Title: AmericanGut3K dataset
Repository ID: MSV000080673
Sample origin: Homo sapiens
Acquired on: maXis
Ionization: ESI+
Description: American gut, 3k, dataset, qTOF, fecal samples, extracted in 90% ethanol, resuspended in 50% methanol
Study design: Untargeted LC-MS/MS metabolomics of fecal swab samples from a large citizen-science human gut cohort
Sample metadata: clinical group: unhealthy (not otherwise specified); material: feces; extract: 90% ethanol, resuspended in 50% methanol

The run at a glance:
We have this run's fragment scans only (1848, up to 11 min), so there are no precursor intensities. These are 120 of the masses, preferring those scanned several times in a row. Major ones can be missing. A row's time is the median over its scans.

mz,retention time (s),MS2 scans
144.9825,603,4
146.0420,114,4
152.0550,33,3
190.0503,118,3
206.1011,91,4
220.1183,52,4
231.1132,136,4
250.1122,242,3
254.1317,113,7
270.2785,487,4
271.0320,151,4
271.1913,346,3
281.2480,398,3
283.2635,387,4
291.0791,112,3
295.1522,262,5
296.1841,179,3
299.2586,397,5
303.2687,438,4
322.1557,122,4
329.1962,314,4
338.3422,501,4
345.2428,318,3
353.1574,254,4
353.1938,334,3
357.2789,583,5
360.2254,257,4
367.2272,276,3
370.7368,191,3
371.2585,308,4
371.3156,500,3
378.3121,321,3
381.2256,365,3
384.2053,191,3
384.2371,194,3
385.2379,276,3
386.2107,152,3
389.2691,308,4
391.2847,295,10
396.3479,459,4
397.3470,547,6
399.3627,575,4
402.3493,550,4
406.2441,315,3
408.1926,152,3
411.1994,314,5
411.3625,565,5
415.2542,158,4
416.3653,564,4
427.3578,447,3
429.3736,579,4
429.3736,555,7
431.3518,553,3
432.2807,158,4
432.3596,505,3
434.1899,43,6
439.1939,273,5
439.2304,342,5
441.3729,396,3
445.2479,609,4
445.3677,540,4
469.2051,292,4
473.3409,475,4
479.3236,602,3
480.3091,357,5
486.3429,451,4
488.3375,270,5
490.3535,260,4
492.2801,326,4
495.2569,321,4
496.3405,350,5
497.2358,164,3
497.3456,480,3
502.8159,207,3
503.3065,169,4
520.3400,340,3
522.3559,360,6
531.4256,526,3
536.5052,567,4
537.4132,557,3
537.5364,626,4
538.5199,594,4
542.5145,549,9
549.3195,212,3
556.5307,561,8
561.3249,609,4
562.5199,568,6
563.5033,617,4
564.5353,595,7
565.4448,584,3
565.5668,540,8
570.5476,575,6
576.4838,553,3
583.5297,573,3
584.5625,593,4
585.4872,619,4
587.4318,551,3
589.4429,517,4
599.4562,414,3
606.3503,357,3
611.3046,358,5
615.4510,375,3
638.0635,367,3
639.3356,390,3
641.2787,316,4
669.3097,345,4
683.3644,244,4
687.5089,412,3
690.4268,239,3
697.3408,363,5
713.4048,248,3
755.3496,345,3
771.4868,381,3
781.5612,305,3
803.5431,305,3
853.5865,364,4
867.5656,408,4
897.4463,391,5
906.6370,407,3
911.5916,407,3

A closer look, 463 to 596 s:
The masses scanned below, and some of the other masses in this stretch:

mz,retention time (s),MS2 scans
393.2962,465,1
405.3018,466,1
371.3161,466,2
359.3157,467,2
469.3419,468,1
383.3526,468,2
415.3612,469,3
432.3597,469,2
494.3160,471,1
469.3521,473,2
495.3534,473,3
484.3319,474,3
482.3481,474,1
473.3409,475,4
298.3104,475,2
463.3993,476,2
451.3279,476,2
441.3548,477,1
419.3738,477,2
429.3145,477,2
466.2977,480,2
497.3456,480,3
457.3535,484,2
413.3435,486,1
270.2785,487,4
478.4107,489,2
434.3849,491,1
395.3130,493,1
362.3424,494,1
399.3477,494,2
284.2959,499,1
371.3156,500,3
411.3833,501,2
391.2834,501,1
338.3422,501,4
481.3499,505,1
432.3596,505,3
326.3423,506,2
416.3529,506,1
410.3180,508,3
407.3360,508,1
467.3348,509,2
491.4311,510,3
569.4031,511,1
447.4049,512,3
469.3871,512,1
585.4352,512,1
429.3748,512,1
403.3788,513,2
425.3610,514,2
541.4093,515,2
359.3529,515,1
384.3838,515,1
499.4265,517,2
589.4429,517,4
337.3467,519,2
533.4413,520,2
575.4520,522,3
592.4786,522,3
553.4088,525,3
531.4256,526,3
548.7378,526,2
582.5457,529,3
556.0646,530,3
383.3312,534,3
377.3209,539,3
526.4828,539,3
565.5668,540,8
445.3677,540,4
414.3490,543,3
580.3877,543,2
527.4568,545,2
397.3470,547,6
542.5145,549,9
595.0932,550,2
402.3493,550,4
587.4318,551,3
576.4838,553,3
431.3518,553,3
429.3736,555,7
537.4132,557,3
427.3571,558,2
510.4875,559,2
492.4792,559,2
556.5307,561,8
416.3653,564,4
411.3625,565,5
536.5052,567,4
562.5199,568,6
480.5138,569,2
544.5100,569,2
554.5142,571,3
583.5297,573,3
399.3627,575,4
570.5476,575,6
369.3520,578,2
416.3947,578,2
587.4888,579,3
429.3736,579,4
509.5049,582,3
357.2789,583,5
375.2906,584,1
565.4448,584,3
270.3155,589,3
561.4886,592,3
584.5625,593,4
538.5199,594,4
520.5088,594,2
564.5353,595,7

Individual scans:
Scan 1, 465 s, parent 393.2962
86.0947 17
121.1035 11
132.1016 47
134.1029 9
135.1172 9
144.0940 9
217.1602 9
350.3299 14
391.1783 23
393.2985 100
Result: Low-mass fragments fit 135.1172 C10H15+, 132.1016 C6H14NO2+.

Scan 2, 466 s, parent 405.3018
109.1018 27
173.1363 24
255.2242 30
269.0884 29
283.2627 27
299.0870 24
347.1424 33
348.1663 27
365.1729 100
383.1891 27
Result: No annotation.

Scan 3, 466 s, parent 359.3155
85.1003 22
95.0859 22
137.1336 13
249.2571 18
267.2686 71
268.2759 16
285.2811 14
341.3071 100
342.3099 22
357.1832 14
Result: Ion formula C21H43O4+; adduct and structure open. This scan alone may not settle the call.

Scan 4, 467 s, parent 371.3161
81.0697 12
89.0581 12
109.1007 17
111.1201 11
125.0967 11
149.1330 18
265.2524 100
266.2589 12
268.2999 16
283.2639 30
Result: Ion formula C22H43O4+; adduct and structure open. Confidence 0.94.
Peak formulas, by exact mass:
  m/z 283.2639 C18H35O2+ loss of C4H8O2
  m/z 265.2524 C18H33O+
  m/z 149.1330 C11H17+
  m/z 125.0967 C8H13O+
  m/z 109.1007 C8H13+
  m/z 81.0697 C6H9+

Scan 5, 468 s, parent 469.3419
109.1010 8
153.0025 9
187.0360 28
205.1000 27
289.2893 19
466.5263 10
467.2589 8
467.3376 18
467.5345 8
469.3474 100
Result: Low-mass fragments fit 109.1010 C8H13+.

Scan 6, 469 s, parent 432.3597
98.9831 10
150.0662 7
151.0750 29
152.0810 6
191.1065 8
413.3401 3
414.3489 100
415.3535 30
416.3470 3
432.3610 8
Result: Best ion formula, uncertain: C26H46N3O2+. This scan alone may not settle the call. Confidence 0.70.
Peak formulas, by exact mass:
  m/z 432.3610 C26H46N3O2+ precursor
  m/z 414.3489 C26H44N3O+ loss of H2O
  m/z 191.1065 C12H15O2+
  m/z 151.0750 C9H11O2+
  m/z 150.0662 C7H8N3O+

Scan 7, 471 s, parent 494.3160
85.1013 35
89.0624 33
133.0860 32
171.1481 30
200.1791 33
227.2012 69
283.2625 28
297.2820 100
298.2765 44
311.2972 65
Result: Low-mass fragments fit 133.0860 C6H13O3+, 85.1013 C6H13+.

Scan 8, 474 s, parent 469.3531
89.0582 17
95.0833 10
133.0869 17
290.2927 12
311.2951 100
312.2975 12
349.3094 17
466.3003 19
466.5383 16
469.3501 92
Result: Best ion formula, uncertain: C27H49O6+. Another ion of the same compound would help confirm this. Confidence 0.58.
Peak formulas, by exact mass:
  m/z 469.3501 C27H49O6+ precursor
  m/z 349.3094 C23H41O2+
  m/z 311.2951 C20H39O2+

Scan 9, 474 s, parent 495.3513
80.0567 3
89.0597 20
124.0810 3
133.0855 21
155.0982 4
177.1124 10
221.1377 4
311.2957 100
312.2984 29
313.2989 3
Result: Low-mass fragments fit 133.0855 C6H13O3+, 89.0597 C4H9O2+.

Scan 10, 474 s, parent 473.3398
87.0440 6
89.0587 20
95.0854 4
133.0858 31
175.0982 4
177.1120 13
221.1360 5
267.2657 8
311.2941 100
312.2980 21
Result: Low-mass fragments fit 133.0858 C6H13O3+, 87.0440 C4H7O2+.

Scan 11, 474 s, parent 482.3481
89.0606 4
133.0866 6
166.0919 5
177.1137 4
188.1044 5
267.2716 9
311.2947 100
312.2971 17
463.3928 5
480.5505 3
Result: Candidate ion formulas, none certain: C27H48NO6+ 0.10.

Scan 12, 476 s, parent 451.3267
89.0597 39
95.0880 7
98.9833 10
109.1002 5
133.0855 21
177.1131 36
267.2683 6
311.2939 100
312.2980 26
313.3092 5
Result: Low-mass fragments fit 133.0855 C6H13O3+, 89.0597 C4H9O2+.

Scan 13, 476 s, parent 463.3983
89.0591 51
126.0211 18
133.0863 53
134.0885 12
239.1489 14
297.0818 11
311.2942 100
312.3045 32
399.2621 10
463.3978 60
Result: Best ion formula, uncertain: C26H55O6+. This scan alone may not settle the call.

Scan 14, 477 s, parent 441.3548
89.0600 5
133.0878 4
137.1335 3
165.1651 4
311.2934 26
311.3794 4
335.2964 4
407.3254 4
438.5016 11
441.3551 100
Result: Best ion formula, uncertain: C24H50NaO5+. Another ion of the same compound would help confirm this.

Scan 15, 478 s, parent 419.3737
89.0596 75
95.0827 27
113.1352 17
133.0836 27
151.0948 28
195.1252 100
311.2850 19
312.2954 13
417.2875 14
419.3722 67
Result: Best ion formula, uncertain: C24H51O5+. Much of the strong signal is not assigned to this ion.

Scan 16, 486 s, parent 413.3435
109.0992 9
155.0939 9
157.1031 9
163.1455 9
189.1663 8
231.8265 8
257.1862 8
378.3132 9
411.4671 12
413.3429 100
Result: Best ion formula, uncertain: C28H45O2+. This scan alone may not settle the call.

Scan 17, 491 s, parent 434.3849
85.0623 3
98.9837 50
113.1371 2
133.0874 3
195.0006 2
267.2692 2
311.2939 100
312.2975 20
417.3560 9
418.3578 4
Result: Ion formula C24H52NO5+; adduct and structure open. Much of the strong signal is not assigned to this ion.

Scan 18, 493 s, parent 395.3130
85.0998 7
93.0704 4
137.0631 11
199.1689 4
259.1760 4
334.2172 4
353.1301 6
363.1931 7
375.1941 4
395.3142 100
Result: Best ion formula, uncertain: C22H44NaO4+. Another ion of the same compound would help confirm this.

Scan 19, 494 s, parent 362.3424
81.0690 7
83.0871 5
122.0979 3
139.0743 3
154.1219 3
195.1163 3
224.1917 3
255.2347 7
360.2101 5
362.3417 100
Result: Best ion formula, uncertain: C24H44NO+. This scan alone may not settle the call.

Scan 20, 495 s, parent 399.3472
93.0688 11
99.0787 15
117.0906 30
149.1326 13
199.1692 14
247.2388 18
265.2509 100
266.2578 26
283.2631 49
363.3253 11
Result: Best ion formula, uncertain: C24H47O4+. This scan alone may not settle the call.

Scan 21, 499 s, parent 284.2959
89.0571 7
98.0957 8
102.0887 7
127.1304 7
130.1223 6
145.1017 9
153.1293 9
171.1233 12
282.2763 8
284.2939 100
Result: Ion formula C18H38NO+; adduct and structure open. This scan alone may not settle the call.

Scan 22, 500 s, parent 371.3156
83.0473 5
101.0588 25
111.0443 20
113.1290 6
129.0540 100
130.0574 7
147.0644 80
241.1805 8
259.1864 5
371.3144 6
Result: [M+H]+ of C22H42O4, probably Di(2-ethylhexyl) adipate, CCCCC(CC)COC(=O)CCCCC(=O)OCC(CC)CCCC. Confidence 0.70.
Peak formulas, by exact mass:
  m/z 371.3144 C22H43O4+ precursor
  m/z 241.1805 C14H25O3+
  m/z 147.0644 C6H11O4+
  m/z 129.0540 C6H9O3+
  m/z 111.0443 C6H7O2+
  m/z 101.0588 C5H9O2+
Structure candidates for C22H42O4 [M+H]+, most likely first:
  0.70 Di(2-ethylhexyl) adipate, CCCCC(CC)COC(=O)CCCCC(=O)OCC(CC)CCCC
  0.05 bis(2,2,4-trimethylpentyl) hexanedioate, CC(C)CC(C)(C)COC(=O)CCCCC(=O)OCC(C)(C)CC(C)C
  0.04 Dioctyl adipate, CCCCCCCCOC(=O)CCCCC(=O)OCCCCCCCC
  0.21 something else

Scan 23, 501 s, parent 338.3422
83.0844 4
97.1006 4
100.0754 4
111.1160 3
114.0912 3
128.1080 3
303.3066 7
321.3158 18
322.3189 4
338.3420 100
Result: Ion C22H44NO+, likely [M+H]+ of C22H43NO; structure open. Confidence 0.96. Class: Fatty Acyls.
Peak formulas, by exact mass:
  m/z 338.3420 C22H44NO+ precursor
  m/z 321.3158 C22H41O+ loss of NH3
  m/z 114.0912 C6H12NO+
  m/z 111.1160 C8H15+
  m/z 100.0754 C5H10NO+
  m/z 97.1006 C7H13+

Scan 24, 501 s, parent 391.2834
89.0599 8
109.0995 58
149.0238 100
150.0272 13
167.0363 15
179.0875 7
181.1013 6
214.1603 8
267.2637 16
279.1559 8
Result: Ion formula C24H39O4+; adduct and structure open. This scan alone may not settle the call.

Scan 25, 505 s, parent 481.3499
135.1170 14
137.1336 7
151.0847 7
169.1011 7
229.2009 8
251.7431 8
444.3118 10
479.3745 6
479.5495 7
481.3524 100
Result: Best ion formula, uncertain: C26H50NaO6+. Another ion of the same compound would help confirm this.

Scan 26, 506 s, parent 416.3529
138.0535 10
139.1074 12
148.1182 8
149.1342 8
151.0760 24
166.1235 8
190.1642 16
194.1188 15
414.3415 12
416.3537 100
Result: Best ion formula, uncertain: C27H46NO2+.

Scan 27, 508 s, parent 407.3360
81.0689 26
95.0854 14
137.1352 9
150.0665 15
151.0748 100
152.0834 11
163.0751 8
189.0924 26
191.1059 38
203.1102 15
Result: Low-mass fragments fit 95.0854 C7H11+. Candidate ion formulas, none certain: C22H47O6+ 0.25.

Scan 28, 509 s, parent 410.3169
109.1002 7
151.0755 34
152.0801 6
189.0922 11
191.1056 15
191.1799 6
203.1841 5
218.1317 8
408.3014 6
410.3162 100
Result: Low-mass fragments fit 151.0755 C9H11O2+.

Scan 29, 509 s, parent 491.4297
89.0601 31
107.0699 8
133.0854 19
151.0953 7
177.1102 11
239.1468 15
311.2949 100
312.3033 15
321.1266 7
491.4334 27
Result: Ion formula C28H59O6+; adduct and structure open. This scan alone may not settle the call. Much of the strong signal is not assigned to this ion.

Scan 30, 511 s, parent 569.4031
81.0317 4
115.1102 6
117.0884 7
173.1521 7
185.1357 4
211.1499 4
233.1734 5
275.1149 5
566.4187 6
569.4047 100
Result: Best ion formula, uncertain: C30H58NaO8+. This scan alone may not settle the call.

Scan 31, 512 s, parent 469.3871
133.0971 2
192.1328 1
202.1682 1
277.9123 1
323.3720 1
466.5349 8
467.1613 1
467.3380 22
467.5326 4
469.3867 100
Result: Best ion formula, uncertain: C26H54NaO5+. Another ion of the same compound would help confirm this.

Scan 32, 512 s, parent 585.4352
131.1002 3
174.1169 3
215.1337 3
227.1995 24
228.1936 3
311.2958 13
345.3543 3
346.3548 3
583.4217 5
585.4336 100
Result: Best ion formula, uncertain: C33H61O8+. This scan alone may not settle the call.

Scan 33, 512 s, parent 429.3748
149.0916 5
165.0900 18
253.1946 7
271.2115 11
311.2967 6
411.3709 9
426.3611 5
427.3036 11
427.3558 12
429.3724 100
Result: Ion formula C29H49O2+; adduct and structure open. This scan alone may not settle the call.

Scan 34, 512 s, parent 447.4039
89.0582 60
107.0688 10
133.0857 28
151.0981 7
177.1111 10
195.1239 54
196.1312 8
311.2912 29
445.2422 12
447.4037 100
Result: Best ion formula, uncertain: C26H55O5+. This scan alone may not settle the call.

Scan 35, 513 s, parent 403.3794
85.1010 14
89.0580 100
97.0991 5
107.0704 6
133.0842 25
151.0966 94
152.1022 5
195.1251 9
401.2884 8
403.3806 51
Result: Low-mass fragments fit 151.0966 C6H15O4+, 107.0704 C4H11O3+, 85.1010 C6H13+.

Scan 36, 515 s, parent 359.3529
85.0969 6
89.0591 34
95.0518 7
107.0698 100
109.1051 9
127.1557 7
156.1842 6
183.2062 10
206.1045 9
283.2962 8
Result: Ion C22H47O3+, likely [M+H]+ of C22H46O3; structure open. This scan alone may not settle the call. Confidence 0.90.
Peak formulas, by exact mass:
  m/z 107.0698 C4H11O3+
Structure candidates for C22H46O3 [M+H]+, most likely first:
  0.44 2-(2-octadecoxyethoxy)ethanol, CCCCCCCCCCCCCCCCCCOCCOCCO
  0.05 2-[2-(16-methylheptadecoxy)ethoxy]ethanol, CC(C)CCCCCCCCCCCCCCCOCCOCCO
  0.51 something else

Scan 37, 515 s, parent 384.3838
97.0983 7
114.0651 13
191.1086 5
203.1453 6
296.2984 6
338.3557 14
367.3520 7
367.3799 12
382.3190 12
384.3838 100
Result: Ion formula C24H50NO2+; adduct and structure open.

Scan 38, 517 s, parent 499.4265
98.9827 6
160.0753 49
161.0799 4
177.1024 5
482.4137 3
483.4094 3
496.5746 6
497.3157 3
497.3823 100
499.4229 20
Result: Ion formula C32H55N2O2+; adduct and structure open. This scan alone may not settle the call. Much of the strong signal is not assigned to this ion.

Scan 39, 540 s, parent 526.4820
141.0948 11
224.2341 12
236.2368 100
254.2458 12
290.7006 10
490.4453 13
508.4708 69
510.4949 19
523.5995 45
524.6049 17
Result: Ion formula C32H64NO4+; adduct and structure open. Confidence 0.95.
Peak formulas, by exact mass:
  m/z 508.4708 C32H62NO3+ loss of H2O
  m/z 236.2368 C16H30N+

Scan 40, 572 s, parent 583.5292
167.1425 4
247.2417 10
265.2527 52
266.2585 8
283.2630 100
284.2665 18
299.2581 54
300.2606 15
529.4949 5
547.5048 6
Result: Ion C36H71O5+, likely [M+H]+ of C36H70O5; structure open. Confidence 0.97. Class: Fatty Acyls.
Peak formulas, by exact mass:
  m/z 299.2581 C18H35O3+
  m/z 283.2630 C18H35O2+
  m/z 265.2527 C18H33O+
  m/z 247.2417 C18H31+
  m/z 167.1425 C11H19O+
Structure candidates for C36H70O5 [M+H]+, most likely first:
  0.13 12-(12-hydroxyoctadecanoyloxy)octadecanoic acid, CCCCCCC(O)CCCCCCCCCCC(=O)OC(CCCCCC)CCCCCCCCCCC(=O)O
  0.06 12-(7-hydroxyoctadecanoyloxy)octadecanoic acid, CCCCCCCCCCCC(O)CCCCCC(=O)OC(CCCCCC)CCCCCCCCCCC(=O)O
  0.81 something else

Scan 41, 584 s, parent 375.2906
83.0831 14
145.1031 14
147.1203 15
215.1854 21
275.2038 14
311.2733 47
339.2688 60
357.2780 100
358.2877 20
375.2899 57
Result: Ion formula C24H39O3+; adduct and structure open. Confidence 0.97. Class: Steroids and steroid derivatives.
Peak formulas, by exact mass:
  m/z 375.2899 C24H39O3+ precursor
  m/z 358.2877 C24H38O2+•
  m/z 357.2780 C24H37O2+ loss of H2O
  m/z 339.2688 C24H35O+ loss of 2 H2O
  m/z 311.2733 C23H35+ loss of CH2O2 + H2O

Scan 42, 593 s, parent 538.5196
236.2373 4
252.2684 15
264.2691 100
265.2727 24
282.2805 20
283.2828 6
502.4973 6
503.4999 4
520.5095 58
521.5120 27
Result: Lipid: Cer 18:1;O2/16:0 (C34H67NO3, [M+H]+).
Peak formulas, by exact mass:
  m/z 520.5095 C34H66NO2+ loss of H2O
  m/z 502.4973 C34H64NO+ loss of 2 H2O
  m/z 264.2691 C18H34N+
  m/z 252.2684 C17H34N+
  m/z 236.2373 C16H30N+

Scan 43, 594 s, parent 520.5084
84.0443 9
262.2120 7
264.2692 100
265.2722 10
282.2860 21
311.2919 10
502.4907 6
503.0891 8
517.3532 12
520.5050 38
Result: Comes out with scan 42, and together they fit one molecule, C34H67NO3, as [M+H]+ there and [M+H-H2O]+ here. The ion is then C34H66NO2+.
Peak formulas, by exact mass:
  m/z 520.5050 C34H66NO2+ precursor
  m/z 264.2692 C18H34N+
  m/z 84.0443 C4H6NO+

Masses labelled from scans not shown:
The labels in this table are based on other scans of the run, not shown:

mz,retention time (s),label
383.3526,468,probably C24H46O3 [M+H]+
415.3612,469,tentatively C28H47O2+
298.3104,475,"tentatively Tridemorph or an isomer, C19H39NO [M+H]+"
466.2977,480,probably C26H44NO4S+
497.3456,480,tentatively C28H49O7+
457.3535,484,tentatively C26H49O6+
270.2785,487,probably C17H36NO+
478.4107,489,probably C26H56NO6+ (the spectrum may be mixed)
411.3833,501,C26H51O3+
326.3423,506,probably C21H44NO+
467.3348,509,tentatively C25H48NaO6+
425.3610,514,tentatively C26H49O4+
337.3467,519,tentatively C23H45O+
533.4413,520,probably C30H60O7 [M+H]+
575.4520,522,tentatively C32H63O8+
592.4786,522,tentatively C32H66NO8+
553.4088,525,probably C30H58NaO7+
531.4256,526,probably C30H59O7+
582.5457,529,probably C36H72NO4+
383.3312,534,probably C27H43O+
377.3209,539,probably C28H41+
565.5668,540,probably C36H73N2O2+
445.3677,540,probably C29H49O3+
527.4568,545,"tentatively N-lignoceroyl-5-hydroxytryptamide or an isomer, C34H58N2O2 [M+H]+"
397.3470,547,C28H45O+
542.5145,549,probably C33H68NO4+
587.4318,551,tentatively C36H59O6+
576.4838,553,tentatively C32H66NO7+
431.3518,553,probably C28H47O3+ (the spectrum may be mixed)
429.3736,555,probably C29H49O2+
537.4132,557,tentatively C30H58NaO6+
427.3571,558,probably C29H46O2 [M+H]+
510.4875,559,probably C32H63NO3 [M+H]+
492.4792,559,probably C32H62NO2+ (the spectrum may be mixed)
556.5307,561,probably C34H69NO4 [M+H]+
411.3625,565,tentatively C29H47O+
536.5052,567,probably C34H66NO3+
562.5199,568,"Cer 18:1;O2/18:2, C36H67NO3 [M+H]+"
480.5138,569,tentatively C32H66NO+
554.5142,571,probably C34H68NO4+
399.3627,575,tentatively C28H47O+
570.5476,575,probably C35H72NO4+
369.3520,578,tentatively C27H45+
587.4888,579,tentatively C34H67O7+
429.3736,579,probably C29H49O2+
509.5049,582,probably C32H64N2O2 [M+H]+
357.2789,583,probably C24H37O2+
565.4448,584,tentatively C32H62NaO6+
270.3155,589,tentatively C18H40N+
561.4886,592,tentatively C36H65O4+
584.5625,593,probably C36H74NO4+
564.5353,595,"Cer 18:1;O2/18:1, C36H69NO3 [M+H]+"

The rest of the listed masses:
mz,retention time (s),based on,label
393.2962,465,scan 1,unknown
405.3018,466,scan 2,unknown
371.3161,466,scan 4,C22H43O4+
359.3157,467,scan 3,probably C21H43O4+
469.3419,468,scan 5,unknown
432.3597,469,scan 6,tentatively C26H46N3O2+
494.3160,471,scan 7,unknown
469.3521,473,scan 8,tentatively C27H49O6+
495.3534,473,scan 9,unknown
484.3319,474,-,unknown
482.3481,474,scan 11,unknown
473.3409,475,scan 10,unknown
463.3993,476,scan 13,tentatively C26H55O6+
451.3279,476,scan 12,unknown
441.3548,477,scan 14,tentatively C24H50NaO5+
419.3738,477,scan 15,tentatively C24H51O5+ (the spectrum may be mixed)
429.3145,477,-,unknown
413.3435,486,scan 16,tentatively C28H45O2+
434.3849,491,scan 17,probably C24H52NO5+ (the spectrum may be mixed)
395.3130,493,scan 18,tentatively C22H44NaO4+
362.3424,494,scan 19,tentatively C24H44NO+
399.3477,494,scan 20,tentatively C24H47O4+
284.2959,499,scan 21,probably C18H38NO+
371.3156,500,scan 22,"likely Di(2-ethylhexyl) adipate, C22H42O4 [M+H]+, usually a lab contaminant"
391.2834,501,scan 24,probably C24H39O4+
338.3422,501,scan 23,probably C22H43NO [M+H]+
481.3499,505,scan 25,tentatively C26H50NaO6+
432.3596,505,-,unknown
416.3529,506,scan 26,tentatively C27H46NO2+
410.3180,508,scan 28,unknown
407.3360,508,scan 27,unknown
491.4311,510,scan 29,probably C28H59O6+ (the spectrum may be mixed)
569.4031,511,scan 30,tentatively C30H58NaO8+
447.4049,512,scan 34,tentatively C26H55O5+
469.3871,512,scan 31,tentatively C26H54NaO5+
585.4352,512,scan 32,tentatively C33H61O8+
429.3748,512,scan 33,probably C29H49O2+
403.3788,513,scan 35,unknown
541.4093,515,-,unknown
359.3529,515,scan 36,probably C22H46O3 [M+H]+
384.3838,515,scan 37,probably C24H50NO2+
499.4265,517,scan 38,probably C32H55N2O2+ (the spectrum may be mixed)
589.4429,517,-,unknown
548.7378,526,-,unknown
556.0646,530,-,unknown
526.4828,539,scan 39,C32H64NO4+
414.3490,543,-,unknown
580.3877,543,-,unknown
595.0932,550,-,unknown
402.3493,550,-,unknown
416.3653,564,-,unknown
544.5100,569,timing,probably [M+H-H2O]+ of the molecule that gives 562.5199 (Cer 18:1;O2/18:2)
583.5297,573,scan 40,probably C36H70O5 [M+H]+
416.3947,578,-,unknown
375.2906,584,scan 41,C24H39O3+
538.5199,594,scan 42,"Cer 18:1;O2/16:0, C34H67NO3 [M+H]+"
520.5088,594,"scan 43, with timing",probably [M+H-H2O]+ of the molecule that gives 538.5199 (Cer 18:1;O2/16:0)

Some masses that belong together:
- At 568 s, 2 masses probably come from one molecule, Cer 18:1;O2/18:2 (C36H67NO3): 562.5199 [M+H]+ and 544.5100 [M+H-H2O]+.
- At 594 s, 2 masses probably come from one molecule, Cer 18:1;O2/16:0 (C34H67NO3): 538.5199 [M+H]+ and 520.5088 [M+H-H2O]+.